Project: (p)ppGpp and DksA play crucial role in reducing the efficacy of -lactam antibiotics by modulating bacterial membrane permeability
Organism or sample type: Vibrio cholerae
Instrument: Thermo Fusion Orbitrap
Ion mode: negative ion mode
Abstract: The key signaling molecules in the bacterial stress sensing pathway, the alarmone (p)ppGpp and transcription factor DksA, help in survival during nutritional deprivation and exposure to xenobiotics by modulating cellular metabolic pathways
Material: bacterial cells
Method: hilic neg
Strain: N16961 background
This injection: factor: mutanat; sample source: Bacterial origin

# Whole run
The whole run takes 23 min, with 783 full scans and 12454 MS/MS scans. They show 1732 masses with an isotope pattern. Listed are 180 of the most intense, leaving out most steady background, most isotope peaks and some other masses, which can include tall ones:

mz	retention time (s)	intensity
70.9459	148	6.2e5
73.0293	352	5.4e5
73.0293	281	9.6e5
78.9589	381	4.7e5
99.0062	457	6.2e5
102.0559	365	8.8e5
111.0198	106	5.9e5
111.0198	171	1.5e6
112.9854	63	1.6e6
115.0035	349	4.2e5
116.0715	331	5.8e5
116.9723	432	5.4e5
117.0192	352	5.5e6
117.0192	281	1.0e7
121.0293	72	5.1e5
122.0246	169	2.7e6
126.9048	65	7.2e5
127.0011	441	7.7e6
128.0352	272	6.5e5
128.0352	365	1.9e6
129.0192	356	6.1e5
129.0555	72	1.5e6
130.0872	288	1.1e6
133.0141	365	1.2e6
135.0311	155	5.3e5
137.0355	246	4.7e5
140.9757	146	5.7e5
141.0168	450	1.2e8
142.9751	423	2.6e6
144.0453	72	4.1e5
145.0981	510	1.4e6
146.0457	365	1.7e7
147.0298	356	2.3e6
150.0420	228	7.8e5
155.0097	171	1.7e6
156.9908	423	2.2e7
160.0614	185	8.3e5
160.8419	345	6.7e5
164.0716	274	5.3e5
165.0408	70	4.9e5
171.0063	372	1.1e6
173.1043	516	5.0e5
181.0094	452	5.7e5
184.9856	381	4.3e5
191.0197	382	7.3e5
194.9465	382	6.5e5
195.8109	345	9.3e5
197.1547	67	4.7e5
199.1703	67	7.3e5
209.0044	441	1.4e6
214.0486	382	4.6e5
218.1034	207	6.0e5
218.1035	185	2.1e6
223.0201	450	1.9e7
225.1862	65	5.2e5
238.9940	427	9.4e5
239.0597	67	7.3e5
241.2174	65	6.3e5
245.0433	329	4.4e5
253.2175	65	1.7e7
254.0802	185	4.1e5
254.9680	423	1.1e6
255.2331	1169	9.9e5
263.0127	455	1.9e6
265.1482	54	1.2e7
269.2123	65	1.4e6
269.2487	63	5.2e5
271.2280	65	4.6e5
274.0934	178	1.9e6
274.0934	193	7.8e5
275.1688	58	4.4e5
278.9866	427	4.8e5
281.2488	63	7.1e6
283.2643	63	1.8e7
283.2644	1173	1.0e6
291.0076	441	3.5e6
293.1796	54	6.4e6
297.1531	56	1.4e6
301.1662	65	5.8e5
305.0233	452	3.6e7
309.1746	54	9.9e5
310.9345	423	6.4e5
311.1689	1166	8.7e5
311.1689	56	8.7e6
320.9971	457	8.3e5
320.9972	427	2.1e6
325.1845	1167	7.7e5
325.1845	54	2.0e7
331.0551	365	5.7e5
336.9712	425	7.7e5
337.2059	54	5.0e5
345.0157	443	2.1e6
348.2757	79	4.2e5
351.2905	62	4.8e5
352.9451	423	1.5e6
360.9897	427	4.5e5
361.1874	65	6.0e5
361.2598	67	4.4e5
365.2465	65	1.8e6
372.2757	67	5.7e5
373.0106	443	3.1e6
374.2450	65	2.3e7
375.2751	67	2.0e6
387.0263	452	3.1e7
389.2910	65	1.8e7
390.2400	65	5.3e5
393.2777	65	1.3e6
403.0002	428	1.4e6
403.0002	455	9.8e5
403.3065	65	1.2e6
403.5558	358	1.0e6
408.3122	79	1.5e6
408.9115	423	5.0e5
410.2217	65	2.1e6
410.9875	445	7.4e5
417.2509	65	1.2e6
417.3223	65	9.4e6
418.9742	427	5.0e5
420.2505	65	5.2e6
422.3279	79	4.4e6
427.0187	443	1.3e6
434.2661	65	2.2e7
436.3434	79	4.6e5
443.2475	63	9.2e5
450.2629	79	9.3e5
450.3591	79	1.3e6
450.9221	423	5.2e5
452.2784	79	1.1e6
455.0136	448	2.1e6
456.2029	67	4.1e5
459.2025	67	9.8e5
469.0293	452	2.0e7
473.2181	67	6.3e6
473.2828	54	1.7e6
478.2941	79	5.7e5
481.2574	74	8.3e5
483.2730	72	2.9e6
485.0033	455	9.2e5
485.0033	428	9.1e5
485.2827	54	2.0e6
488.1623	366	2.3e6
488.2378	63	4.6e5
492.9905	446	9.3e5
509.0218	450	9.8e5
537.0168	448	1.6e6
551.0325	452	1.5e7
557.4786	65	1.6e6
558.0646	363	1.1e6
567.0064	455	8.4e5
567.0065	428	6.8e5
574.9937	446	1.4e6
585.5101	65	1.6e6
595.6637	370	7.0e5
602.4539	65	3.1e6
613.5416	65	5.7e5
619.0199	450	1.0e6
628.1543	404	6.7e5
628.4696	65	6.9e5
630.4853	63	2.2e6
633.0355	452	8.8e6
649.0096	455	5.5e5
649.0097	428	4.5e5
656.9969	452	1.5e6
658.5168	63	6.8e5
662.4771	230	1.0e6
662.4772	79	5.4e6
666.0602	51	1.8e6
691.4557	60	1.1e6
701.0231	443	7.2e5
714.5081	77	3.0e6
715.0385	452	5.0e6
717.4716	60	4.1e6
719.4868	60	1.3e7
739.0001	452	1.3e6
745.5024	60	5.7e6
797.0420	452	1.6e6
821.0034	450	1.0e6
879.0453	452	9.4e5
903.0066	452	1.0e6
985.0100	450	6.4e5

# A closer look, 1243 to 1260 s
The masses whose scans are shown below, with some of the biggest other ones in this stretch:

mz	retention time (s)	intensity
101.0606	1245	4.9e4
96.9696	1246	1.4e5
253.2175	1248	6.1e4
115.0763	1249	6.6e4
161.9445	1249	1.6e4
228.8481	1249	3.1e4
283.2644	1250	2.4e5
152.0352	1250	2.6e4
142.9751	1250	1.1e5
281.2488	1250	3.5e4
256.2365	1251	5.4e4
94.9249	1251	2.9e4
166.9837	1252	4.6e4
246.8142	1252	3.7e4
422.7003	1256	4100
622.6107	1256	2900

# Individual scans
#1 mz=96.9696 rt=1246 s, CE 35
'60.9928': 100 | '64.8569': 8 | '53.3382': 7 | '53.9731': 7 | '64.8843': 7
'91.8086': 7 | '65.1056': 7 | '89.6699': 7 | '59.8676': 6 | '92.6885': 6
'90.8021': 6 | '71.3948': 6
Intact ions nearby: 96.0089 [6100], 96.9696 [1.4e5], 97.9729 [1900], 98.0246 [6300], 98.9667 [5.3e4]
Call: Best ion formula, uncertain: CH2ClO3-. A better scan would help confirm this.
Annotated peaks:
60.9928 = CHO3- (HCl lost)
Ranked candidates:
Carbonic acid, O=C(O)O as [M+Cl]-, p=0.20
chloromethanetriol, OC(O)(O)Cl as [M-H]-, p=0.09
other, p=0.71

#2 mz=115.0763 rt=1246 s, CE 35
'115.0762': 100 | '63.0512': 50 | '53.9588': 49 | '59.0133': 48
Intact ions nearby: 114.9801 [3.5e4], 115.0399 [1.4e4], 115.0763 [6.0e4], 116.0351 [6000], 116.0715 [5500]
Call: The ion is C6H11O2-. A better scan would help confirm this.

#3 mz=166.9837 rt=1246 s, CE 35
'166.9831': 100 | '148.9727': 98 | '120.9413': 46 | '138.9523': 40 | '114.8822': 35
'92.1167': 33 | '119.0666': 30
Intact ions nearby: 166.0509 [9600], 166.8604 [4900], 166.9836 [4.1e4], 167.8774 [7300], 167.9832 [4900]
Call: Reads as inorganic or metal-containing ion. A better scan would help confirm this.

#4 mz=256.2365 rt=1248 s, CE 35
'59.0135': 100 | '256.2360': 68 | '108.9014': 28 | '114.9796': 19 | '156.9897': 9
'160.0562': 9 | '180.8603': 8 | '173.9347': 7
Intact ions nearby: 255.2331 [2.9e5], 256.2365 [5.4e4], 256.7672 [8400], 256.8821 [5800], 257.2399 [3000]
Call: Likely formula C16H32O2 ([M-H]-, ion C16H31O2-). What was isolated is the M+1 isotope of that ion.

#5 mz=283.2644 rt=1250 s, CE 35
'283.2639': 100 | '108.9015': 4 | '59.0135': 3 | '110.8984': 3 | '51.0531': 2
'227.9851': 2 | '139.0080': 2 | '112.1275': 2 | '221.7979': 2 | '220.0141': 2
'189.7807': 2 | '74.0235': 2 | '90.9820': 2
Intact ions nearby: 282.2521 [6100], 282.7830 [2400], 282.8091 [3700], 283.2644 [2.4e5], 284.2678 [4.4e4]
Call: Best ion formula, uncertain: C18H35O2-.

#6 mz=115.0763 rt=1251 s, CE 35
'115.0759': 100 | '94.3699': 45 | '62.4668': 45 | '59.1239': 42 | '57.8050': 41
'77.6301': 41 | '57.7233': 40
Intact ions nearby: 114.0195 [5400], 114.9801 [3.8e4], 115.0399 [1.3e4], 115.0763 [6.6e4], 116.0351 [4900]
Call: Best ion formula, uncertain: C6H11O2-. A better scan would help confirm this. Some main peaks are unassigned, so the spectrum may be mixed.

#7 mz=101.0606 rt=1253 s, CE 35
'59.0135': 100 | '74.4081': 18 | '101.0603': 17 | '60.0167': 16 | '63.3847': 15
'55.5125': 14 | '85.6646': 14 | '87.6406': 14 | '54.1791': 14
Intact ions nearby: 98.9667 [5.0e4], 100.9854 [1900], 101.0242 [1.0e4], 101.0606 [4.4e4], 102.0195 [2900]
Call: Likely formula C5H10O2 ([M-H]-, ion C5H9O2-).

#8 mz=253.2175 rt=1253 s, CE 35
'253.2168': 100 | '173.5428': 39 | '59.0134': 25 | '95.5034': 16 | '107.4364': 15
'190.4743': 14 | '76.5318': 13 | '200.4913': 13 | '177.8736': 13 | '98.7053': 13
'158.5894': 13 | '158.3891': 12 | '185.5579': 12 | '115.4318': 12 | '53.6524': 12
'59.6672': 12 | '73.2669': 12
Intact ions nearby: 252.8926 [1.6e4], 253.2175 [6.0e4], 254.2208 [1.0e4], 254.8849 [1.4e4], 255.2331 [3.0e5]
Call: Best ion formula, uncertain: C16H29O2-. A better scan would help confirm this. Some main peaks are unassigned, so the spectrum may be mixed.

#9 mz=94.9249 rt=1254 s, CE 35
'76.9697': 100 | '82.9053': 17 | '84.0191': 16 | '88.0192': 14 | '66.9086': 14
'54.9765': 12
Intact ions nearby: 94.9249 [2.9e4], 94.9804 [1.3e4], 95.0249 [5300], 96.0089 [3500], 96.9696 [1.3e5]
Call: Reads as inorganic or metal-containing ion.

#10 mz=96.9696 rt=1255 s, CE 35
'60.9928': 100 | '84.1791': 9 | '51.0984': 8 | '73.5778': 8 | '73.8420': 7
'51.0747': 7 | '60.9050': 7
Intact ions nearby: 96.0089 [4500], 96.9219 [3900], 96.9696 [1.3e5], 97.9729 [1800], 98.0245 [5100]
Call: Best ion formula, uncertain: CH2ClO3-. A better scan would help confirm this.
Annotated peaks:
60.9928 = CHO3- (HCl lost)
Ranked candidates:
Carbonic acid, O=C(O)O as [M+Cl]-, p=0.20
chloromethanetriol, OC(O)(O)Cl as [M-H]-, p=0.09
other, p=0.71

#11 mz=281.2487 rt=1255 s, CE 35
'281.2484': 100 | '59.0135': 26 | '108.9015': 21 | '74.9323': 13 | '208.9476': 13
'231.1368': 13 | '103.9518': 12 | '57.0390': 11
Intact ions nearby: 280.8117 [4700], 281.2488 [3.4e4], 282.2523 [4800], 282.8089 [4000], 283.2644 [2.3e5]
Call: Best ion formula, uncertain: C18H33O2-.

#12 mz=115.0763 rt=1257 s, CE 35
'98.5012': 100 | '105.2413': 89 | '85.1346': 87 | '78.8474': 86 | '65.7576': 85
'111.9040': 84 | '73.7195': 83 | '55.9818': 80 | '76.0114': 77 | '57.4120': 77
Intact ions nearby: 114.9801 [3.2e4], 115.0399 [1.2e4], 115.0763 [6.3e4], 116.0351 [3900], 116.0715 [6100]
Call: Best ion formula, uncertain: C6H11O2-. A better scan would help confirm this. Some main peaks are unassigned, so the spectrum may be mixed.

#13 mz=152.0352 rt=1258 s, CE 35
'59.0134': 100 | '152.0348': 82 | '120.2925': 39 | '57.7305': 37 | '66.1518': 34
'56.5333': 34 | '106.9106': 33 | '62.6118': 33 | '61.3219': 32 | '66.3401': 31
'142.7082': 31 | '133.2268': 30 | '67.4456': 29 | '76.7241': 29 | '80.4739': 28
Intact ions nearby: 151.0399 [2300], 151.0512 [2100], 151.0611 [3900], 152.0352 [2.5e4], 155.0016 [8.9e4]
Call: The ion is C7H6NO3-. A better scan would help confirm this. Some main peaks are unassigned, so the spectrum may be mixed.

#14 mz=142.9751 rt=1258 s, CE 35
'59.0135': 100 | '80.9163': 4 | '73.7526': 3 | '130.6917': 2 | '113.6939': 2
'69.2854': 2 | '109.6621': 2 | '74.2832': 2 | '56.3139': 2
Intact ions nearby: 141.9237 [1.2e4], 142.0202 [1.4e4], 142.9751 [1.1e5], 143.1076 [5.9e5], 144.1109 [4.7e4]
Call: Best ion formula, uncertain: C2H4ClO5-. Another ion of the same compound would help confirm this. The spectrum may be mixed.

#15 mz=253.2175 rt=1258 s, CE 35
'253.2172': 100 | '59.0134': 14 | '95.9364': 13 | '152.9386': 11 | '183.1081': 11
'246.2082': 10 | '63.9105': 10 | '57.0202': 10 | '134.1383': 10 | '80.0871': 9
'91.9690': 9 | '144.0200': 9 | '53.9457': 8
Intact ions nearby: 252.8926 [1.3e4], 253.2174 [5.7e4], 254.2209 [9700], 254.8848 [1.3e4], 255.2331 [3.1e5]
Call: Best ion formula, uncertain: C16H29O2-.

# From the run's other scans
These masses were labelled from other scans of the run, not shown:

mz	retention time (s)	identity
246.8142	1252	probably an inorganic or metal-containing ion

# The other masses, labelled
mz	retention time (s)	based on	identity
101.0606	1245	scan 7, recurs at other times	probably C5H10O2 [M-H]- (perhaps background, or a peak's tail)
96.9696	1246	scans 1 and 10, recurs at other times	tentatively CH2ClO3- (perhaps background, or a peak's tail)
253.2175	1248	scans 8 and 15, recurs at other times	tentatively C16H29O2- (the spectrum may be mixed) (perhaps background, or a peak's tail)
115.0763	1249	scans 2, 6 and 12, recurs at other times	probably C6H11O2- (perhaps background, or a peak's tail)
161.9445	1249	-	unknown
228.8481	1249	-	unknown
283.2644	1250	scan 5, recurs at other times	tentatively C18H35O2- (perhaps background, or a peak's tail)
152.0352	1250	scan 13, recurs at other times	probably C7H6NO3- (the spectrum may be mixed) (perhaps background, or a peak's tail)
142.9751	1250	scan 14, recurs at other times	tentatively C2H4ClO5- (the spectrum may be mixed) (perhaps background, or a peak's tail)
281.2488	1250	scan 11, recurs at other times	tentatively C18H33O2- (perhaps background, or a peak's tail)
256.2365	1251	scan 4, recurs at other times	perhaps an isotope peak of C16H31O2- (perhaps background, or a peak's tail)
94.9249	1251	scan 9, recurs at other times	probably an inorganic or metal-containing ion (perhaps background, or a peak's tail)
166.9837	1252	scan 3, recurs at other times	probably an inorganic or metal-containing ion (perhaps background, or a peak's tail)
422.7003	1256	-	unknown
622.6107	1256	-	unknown